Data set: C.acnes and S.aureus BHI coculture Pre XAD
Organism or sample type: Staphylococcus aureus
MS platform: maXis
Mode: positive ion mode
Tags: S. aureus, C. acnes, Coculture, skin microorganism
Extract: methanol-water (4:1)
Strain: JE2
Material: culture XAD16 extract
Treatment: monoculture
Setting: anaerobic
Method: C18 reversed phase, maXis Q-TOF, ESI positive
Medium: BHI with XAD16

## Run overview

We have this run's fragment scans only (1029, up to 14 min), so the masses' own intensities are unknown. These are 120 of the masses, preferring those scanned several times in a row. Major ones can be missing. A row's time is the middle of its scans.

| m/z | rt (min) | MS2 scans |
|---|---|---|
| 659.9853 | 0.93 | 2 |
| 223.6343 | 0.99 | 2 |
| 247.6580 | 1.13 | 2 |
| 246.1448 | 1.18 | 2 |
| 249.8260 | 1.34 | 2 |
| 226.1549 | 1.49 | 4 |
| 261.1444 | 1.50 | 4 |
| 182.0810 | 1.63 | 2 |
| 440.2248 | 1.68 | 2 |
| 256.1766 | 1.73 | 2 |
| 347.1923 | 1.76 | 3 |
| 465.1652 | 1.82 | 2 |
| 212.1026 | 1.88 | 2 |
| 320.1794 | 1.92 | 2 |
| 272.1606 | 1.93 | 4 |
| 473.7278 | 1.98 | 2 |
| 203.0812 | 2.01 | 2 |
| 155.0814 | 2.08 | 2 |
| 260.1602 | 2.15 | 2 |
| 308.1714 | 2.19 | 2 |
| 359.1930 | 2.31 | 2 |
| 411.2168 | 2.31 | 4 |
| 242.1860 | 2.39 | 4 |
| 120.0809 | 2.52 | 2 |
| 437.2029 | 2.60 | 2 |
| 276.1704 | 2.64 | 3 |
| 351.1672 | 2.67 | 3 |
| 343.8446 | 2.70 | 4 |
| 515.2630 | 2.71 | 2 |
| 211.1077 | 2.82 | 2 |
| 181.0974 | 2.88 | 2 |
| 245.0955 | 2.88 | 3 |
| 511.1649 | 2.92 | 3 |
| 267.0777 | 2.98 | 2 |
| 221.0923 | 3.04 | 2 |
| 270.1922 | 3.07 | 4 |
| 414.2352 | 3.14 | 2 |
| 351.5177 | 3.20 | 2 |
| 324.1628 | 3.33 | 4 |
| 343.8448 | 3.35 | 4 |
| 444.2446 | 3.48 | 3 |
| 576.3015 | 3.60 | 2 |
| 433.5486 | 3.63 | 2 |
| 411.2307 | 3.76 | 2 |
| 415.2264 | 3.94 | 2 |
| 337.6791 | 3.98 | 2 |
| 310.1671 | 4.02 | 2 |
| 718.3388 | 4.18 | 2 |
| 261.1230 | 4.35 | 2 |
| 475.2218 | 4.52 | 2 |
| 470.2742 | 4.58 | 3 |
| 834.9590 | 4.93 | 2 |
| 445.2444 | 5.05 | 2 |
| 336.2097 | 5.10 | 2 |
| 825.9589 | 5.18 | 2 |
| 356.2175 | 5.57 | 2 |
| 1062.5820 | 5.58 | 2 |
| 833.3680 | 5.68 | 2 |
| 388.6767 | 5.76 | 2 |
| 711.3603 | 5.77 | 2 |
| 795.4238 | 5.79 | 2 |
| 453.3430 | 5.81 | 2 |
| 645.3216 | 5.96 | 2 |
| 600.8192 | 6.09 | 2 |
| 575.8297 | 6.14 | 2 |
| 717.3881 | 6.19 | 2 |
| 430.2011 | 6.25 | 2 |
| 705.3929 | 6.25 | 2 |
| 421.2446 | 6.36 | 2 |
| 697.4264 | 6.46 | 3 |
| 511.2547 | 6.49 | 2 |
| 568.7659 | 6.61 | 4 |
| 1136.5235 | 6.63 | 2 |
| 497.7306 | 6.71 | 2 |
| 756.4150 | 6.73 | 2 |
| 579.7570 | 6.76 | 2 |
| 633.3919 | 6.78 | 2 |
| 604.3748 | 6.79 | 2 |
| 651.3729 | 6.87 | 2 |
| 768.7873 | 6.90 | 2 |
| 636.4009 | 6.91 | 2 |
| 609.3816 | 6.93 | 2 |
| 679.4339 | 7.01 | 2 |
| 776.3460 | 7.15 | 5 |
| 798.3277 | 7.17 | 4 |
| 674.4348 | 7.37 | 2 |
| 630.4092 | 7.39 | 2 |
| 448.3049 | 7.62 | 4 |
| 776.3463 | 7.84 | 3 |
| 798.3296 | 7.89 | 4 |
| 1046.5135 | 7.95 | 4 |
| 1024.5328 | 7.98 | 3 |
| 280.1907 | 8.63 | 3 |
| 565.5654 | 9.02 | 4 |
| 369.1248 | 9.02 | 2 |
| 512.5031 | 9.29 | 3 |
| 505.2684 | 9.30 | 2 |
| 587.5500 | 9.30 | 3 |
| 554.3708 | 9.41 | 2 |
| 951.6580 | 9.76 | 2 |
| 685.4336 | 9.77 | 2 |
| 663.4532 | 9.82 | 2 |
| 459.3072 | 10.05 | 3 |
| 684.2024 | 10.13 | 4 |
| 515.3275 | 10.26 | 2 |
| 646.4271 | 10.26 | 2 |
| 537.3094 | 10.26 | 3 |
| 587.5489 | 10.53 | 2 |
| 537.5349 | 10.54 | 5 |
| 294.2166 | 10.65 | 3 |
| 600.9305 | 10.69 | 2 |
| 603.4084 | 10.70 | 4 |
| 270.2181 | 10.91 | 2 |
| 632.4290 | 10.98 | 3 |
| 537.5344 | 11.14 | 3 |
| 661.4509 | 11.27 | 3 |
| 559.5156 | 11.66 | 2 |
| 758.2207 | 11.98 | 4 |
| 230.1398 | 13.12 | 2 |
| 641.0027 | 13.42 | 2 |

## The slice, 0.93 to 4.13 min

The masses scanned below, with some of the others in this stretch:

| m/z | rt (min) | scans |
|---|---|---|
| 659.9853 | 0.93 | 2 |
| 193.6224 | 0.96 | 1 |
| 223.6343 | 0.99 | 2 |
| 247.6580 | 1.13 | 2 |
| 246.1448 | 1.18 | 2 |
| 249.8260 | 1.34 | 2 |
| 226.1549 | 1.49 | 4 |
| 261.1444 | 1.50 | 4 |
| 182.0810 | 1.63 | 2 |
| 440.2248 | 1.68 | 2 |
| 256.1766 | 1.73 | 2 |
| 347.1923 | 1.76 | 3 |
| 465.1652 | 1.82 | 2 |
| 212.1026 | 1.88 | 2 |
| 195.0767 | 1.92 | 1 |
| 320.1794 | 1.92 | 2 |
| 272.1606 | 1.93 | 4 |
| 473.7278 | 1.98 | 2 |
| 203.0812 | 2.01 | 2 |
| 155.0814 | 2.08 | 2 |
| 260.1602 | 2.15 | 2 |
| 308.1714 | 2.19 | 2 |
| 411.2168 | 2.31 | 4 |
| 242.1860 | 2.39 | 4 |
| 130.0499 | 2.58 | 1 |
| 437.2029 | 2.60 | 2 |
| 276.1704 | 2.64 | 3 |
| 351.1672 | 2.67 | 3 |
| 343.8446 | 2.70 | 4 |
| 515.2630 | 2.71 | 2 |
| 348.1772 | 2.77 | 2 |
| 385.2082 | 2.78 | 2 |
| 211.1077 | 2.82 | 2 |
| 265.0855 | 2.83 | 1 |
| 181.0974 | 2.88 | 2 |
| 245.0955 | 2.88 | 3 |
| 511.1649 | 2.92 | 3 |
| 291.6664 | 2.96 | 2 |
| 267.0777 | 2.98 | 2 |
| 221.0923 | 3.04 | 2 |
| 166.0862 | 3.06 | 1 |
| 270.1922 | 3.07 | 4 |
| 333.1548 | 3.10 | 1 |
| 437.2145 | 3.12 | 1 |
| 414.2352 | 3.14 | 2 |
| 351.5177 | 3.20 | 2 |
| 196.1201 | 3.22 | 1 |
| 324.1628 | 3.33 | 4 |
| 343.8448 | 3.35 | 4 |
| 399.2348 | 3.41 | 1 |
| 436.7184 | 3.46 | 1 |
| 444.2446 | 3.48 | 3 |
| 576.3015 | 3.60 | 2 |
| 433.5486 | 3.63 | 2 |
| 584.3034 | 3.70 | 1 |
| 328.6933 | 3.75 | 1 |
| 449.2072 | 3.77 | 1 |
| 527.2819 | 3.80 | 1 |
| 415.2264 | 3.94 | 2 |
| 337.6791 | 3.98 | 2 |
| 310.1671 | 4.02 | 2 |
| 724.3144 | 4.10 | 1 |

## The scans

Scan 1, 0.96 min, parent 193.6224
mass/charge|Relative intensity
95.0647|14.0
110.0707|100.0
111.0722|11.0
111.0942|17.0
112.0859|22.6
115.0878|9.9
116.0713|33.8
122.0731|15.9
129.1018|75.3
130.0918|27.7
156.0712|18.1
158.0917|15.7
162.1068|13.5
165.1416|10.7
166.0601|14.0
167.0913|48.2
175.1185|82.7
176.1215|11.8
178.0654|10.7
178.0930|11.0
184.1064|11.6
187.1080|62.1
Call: No confident match or formula.

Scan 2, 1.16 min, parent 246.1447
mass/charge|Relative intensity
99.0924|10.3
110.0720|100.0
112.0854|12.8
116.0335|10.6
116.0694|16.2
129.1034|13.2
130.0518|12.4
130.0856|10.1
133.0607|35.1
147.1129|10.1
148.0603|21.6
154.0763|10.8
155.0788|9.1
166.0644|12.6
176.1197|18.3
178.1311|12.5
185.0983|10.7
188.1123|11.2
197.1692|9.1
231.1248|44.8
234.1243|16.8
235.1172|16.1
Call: C10H20N3O4+; most likely C10H19N3O4 as [M+H]+. No structure assigned.
Peak assignments: 99.0924 C5H11N2+ loss of C5H9NO4; 110.0720 C5H8N3+ loss of C5H12O4; 116.0335 C4H6NO3+ loss of C6H14N2O; 130.0518 C8H6N2+•; 130.0856 C6H12NO2+ loss of C4H8N2O2; 133.0607 C4H9N2O3+ loss of C6H11NO; 147.1129 C6H15N2O2+ loss of C4H5NO2; 148.0603 C5H10NO4+ loss of C5H10N2

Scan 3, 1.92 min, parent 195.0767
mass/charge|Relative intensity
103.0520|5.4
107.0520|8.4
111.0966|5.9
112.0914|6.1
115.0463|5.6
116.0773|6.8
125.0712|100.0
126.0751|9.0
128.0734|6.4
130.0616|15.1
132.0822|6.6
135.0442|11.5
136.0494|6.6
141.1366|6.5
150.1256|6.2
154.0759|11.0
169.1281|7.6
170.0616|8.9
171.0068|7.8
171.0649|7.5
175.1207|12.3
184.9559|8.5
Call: C9H11N2O3+; most likely C9H10N2O3 as [M+H]+. No structure assigned.
Peak assignments: 125.0712 C6H9N2O+ loss of C3H2O2; 135.0442 C8H7O2+ loss of CH4N2O

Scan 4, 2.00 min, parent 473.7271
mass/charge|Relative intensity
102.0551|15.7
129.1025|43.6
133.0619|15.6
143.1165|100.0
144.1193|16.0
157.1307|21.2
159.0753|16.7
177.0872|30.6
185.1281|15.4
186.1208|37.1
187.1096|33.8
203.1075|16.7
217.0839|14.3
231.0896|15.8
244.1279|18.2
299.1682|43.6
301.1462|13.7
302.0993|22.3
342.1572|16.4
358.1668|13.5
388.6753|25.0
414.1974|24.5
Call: Fragments with one fitting formula: 129.1025 C6H13N2O+, 102.0551 C4H8NO2+.

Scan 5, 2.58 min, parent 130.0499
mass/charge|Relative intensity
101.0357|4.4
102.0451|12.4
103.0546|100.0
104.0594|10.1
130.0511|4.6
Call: Tentative composition C5H8NO3+. This scan alone may not settle the call. Some main peaks are unassigned, so the spectrum may be mixed.

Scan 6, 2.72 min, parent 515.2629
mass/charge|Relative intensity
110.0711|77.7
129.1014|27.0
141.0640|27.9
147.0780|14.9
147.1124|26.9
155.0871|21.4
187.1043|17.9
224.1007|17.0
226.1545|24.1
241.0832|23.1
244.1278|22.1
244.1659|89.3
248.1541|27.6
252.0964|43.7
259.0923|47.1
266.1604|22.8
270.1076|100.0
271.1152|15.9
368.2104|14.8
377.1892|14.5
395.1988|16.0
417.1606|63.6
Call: Fragments with one fitting formula: 147.1124 C6H15N2O2+, 110.0711 C5H8N3+.

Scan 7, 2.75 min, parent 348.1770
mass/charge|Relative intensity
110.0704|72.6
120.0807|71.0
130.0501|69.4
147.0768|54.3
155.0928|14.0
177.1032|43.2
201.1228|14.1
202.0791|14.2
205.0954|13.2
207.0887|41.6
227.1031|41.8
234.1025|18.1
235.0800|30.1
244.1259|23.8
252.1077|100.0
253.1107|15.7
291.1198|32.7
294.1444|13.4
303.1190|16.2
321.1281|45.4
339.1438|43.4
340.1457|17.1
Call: Neutral losses: C2H7N to 303.1190, 3 H2O to 294.1444. Fragments with one fitting formula: 130.0501 C5H8NO3+, 120.0807 C8H10N+.

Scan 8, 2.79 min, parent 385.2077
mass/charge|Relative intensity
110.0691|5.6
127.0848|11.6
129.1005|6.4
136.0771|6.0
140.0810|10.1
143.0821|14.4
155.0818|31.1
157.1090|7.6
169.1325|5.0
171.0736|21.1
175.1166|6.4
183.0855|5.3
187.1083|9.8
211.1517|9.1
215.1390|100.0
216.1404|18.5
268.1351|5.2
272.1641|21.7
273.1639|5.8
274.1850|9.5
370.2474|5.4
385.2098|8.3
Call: Tentative composition C17H29N4O6+. This scan alone may not settle the call.
Peak assignments: 140.0810 C6H10N3O+; 143.0821 C6H11N2O2+; 155.0818 C7H11N2O2+; 157.1090 C6H13N4O+; 183.0855 C6H15O6+; 187.1083 C8H15N2O3+ loss of C9H14N2O3; 215.1390 C10H19N2O3+ loss of C7H10N2O3; 272.1641 C15H20N4O+•; 385.2098 C17H29N4O6+ (precursor)

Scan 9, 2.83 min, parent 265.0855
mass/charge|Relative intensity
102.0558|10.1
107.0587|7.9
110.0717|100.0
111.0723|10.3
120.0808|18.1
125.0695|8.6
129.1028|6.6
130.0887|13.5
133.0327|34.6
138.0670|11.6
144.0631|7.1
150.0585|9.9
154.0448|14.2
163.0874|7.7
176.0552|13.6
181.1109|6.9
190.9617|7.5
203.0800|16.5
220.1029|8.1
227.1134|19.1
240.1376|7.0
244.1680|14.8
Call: Fragments with one fitting formula: 129.1028 C6H13N2O+, 120.0808 C8H10N+, 102.0558 C4H8NO2+.

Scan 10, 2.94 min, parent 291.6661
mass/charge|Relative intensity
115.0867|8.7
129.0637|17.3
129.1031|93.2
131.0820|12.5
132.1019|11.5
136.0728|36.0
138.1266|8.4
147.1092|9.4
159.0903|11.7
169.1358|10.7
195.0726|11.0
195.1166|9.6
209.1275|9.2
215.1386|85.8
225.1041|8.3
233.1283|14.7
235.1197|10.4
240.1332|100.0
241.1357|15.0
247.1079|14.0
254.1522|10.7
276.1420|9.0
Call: Unassigned.

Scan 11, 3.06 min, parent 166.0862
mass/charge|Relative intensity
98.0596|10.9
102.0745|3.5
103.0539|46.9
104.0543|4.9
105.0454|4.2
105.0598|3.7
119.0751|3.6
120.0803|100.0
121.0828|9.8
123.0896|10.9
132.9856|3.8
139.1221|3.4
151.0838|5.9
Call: C9H12NO2+; most likely C9H11NO2 as [M+H]+. No structure assigned. This scan alone may not settle the call.
Peak assignments: 98.0596 C5H8NO+ loss of C4H4O; 103.0539 C8H7+ loss of CH5NO2; 120.0803 C8H10N+ loss of CH2O2
Ranked candidates for C9H11NO2 [M+H]+: Phenylalanine, NC(Cc1ccccc1)C(=O)O 0.17; not listed 0.83

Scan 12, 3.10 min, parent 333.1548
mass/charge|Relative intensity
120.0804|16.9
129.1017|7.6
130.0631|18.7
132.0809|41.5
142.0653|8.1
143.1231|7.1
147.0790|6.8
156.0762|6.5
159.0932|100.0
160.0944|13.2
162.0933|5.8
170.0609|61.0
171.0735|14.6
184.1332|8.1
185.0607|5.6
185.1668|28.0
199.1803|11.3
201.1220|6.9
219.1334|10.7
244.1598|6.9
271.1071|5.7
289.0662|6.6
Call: C16H21N4O4+; most likely C16H20N4O4 as [M+H]+. No structure assigned.

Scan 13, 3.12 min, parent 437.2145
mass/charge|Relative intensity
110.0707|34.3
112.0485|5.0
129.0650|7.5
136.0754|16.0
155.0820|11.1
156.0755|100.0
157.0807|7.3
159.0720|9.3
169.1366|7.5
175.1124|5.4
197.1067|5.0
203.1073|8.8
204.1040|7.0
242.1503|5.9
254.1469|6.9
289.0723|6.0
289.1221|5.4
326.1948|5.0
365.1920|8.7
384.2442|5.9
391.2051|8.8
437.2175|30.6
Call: Fragments with one fitting formula: 129.0650 C5H9N2O2+, 110.0707 C5H8N3+.

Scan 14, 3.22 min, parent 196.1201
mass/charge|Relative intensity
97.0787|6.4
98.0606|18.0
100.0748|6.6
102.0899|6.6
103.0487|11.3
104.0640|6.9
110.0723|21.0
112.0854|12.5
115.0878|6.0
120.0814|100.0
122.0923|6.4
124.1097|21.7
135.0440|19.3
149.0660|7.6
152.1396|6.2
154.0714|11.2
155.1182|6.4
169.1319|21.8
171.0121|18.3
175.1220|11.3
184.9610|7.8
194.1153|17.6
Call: Fragments with one fitting formula: 155.1182 C8H15N2O+, 120.0814 C8H10N+.

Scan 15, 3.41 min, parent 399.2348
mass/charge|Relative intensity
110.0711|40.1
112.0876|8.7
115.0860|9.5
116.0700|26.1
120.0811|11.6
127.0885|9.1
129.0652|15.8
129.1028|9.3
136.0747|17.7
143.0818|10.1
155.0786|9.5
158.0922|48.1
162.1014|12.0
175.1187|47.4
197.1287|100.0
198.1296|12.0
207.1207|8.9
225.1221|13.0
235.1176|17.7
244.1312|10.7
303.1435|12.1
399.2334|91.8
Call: Tentatively Pyroglutamylisoleucylarginine, CCC(C)C(NC(=O)C1CCC(=O)N1)C(=O)NC(CCCN=C(N)N)C(=O)O or a related isomer (C17H30N6O5, [M+H]+).
Peak assignments: 110.0711 C5H8N3+; 112.0876 C5H10N3+; 115.0860 C5H11N2O+; 116.0700 C5H10NO2+; 120.0811 C8H10N+; 129.0652 C5H9N2O2+; 129.1028 C6H13N2O+; 136.0747 C6H8N4+•; 143.0818 C6H11N2O2+; 158.0922 C6H12N3O2+; 175.1187 C6H15N4O2+; 197.1287 C10H17N2O2+; 225.1221 C9H15N5O2+•; 399.2334 C17H31N6O5+ (precursor)

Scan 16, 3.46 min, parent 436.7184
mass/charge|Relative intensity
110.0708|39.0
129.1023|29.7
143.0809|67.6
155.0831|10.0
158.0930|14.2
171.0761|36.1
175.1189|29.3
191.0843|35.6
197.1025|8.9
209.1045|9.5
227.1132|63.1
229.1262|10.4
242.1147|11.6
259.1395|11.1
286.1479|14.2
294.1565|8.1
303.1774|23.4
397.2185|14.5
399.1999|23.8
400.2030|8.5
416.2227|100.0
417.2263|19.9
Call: Fragments with one fitting formula: 171.0761 C7H11N2O3+, 143.0809 C6H11N2O2+, 110.0708 C5H8N3+.

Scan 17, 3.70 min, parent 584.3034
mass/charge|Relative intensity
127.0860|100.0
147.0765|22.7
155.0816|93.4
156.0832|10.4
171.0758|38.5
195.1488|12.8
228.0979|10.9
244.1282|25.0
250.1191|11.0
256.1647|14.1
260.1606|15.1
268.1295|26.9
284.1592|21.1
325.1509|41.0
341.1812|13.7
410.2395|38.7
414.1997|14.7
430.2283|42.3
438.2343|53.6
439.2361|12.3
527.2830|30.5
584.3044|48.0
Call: C25H42N7O9+; most likely C25H41N7O9 as [M+H]+. No structure assigned.
Peak assignments: 127.0860 C6H11N2O+; 147.0765 C5H11N2O3+; 155.0816 C7H11N2O2+; 171.0758 C7H11N2O3+; 195.1488 C11H19N2O+; 228.0979 C9H14N3O4+; 250.1191 C12H16N3O3+; 256.1647 C12H22N3O3+; 414.1997 C17H28N5O7+ loss of C8H14N2O2; 430.2283 C18H32N5O7+ loss of C7H10N2O2; 438.2343 C20H32N5O6+ loss of C5H10N2O3; 527.2830 C23H39N6O8+ loss of C2H3NO; 584.3044 C25H42N7O9+ (precursor)

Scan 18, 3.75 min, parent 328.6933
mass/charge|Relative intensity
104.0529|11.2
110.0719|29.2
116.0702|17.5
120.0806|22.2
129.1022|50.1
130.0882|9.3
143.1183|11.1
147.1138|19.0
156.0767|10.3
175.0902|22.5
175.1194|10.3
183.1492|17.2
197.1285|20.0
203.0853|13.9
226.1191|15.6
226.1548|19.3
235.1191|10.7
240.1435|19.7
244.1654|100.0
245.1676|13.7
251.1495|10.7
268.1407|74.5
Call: Fragments with one fitting formula: 120.0806 C8H10N+, 116.0702 C5H10NO2+.

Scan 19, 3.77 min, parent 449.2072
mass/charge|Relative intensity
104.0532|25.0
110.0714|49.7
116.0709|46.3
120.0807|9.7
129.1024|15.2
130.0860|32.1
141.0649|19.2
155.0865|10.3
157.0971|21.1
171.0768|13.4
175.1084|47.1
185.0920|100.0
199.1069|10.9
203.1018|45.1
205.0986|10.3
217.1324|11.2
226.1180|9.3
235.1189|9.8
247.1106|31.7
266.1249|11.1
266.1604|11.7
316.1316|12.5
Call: Tentatively CSCCC(NC(=O)C(NC(=O)C(N)C(C)O)C(C)O)C(=O)N1CCCC1C(=O)O or a related isomer (C18H32N4O7S, [M+H]+).
Peak assignments: 104.0532 C4H10NS+; 110.0714 C5H8N3+; 116.0709 C5H10NO2+; 120.0807 C8H10N+; 129.1024 C6H13N2O+; 130.0860 C6H12NO2+; 155.0865 C12H11+; 157.0971 C7H13N2O2+; 171.0768 C7H11N2O3+; 175.1084 C7H15N2O3+; 185.0920 C8H13N2O3+; 199.1069 C9H15N2O3+; 203.1018 C8H15N2O4+; 226.1180 C10H16N3O3+; 247.1106 C10H19N2O3S+; 266.1249 C10H20NO7+ loss of C8H13N3S; 266.1604 C11H24NO6+ loss of C7H9N3OS; 316.1316 C13H22N3O4S+ loss of C5H11NO3

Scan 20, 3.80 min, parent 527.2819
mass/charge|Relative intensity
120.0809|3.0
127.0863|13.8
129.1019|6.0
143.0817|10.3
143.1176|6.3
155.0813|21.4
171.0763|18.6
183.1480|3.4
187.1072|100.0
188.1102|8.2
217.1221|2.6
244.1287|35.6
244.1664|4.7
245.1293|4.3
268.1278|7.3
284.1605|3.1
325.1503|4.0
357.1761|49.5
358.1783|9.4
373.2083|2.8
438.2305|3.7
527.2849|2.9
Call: C23H39N6O8+; most likely C23H38N6O8 as [M+H]+. No structure assigned.
Peak assignments: 127.0863 C6H11N2O+; 129.1019 C6H13N2O+; 143.0817 C6H11N2O2+; 143.1176 C7H15N2O+; 155.0813 C7H11N2O2+; 171.0763 C7H11N2O3+; 187.1072 C8H15N2O3+; 244.1287 C10H18N3O4+; 244.1664 C11H22N3O3+; 357.1761 C15H25N4O6+ loss of C8H14N2O2; 527.2849 C23H39N6O8+ (precursor)

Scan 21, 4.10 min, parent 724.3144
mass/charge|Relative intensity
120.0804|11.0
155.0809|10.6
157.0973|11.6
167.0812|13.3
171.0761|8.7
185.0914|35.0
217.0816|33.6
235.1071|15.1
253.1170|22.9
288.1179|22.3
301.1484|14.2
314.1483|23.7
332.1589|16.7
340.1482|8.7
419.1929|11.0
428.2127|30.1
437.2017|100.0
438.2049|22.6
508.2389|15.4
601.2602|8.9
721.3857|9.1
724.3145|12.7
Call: C31H46N7O13+; most likely C31H45N7O13 as [M+H]+. No structure assigned. Class: Polypeptides.
Peak assignments: 120.0804 C8H10N+; 155.0809 C7H11N2O2+; 157.0973 C7H13N2O2+; 167.0812 C8H11N2O2+; 171.0761 C7H11N2O3+; 185.0914 C8H13N2O3+; 217.0816 C8H13N2O5+; 235.1071 C12H15N2O3+; 301.1484 C11H25O9+; 724.3145 C31H46N7O13+ (precursor)
Ranked candidates for C31H45N7O13 [M+H]+: CC(NC(=O)C(CCC(=O)O)NC(=O)C(N)CO)C(=O)N1CCCC1C(=O)NC(CO)C(=O)NC(Cc1ccccc1)C(=O)NC(CO)C(=O)O (in silico) 0.16; CC(NC(=O)C(CO)NC(=O)C(N)CCC(=O)O)C(=O)N1CCCC1C(=O)NC(CO)C(=O)NC(Cc1ccccc1)C(=O)NC(CO)C(=O)O (in silico) 0.04; not listed 0.80

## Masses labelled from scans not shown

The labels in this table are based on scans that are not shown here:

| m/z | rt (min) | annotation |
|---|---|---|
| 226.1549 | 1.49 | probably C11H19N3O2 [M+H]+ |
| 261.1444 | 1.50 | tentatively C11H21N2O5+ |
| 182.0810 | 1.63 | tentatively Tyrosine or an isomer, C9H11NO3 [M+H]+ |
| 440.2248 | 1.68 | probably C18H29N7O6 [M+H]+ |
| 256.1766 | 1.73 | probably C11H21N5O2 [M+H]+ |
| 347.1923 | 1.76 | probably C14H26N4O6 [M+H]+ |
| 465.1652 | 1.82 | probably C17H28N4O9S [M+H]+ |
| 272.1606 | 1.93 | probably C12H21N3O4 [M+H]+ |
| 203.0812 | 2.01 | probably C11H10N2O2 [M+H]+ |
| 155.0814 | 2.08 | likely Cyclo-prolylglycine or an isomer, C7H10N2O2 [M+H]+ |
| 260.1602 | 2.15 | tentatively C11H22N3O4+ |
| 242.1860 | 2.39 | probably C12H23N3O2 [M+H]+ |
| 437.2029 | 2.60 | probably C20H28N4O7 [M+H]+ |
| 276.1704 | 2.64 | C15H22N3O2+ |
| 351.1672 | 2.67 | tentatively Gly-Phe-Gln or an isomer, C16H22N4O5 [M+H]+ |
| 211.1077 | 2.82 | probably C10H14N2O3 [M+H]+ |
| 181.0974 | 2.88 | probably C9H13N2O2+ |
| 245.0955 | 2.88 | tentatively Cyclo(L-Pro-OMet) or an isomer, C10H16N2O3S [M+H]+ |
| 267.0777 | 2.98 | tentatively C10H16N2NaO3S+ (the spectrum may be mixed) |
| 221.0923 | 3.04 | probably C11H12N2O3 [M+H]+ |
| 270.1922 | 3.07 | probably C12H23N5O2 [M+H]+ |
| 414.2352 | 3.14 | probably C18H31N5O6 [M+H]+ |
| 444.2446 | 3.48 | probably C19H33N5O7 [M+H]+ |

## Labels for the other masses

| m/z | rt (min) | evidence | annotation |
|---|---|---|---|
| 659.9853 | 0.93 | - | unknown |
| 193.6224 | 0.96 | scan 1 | unknown |
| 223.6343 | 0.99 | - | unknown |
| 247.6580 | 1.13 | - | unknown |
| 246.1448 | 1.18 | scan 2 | probably C10H19N3O4 [M+H]+ |
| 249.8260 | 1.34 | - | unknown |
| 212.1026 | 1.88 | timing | probably [M+NH4]+ of the molecule that gives 195.0767 (C9H10N2O3) |
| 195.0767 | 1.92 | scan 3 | probably C9H10N2O3 [M+H]+ |
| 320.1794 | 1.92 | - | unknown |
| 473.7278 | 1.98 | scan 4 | unknown |
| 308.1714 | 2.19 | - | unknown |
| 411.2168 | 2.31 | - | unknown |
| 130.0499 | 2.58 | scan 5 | tentatively C5H8NO3+ (the spectrum may be mixed) |
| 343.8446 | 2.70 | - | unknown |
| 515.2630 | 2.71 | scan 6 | unknown |
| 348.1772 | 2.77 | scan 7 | unknown |
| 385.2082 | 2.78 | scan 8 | tentatively C17H29N4O6+ |
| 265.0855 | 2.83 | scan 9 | unknown |
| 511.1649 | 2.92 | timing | probably [2M+Na]+ of the molecule that gives 245.0955 (tentatively Cyclo(L-Pro-OMet) or an isomer) |
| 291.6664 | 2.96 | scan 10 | unknown |
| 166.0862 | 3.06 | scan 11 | probably C9H11NO2 [M+H]+ |
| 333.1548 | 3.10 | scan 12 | probably C16H20N4O4 [M+H]+ |
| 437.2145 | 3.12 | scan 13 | unknown |
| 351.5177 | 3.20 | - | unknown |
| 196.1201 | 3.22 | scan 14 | unknown |
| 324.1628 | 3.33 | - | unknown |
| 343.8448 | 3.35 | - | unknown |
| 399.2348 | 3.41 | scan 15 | tentatively Pyroglutamylisoleucylarginine or an isomer, C17H30N6O5 [M+H]+ |
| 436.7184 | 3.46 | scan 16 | unknown |
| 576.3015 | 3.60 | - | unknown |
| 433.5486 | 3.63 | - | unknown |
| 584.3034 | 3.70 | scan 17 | probably C25H41N7O9 [M+H]+ |
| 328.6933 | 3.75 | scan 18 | unknown |
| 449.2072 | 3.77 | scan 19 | tentatively CSCCC(NC(=O)C(NC(=O)C(N)C(C)O)C(C)O)C(=O)N1CCCC1C(=O)O or an isomer, C18H32N4O7S [M+H]+ |
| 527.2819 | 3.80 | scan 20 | probably C23H38N6O8 [M+H]+ |
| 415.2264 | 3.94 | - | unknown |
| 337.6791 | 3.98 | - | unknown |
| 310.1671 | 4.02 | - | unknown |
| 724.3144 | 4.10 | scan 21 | probably C31H45N7O13 [M+H]+ |

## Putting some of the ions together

- At 1.92 min, 2 masses probably come from one molecule, C9H10N2O3: 195.0767 [M+H]+ and 212.1026 [M+NH4]+.
- At 2.88 min, 2 masses probably come from one molecule, tentatively Cyclo(L-Pro-OMet) or an isomer (C10H16N2O3S): 245.0955 [M+H]+ and 511.1649 [2M+Na]+.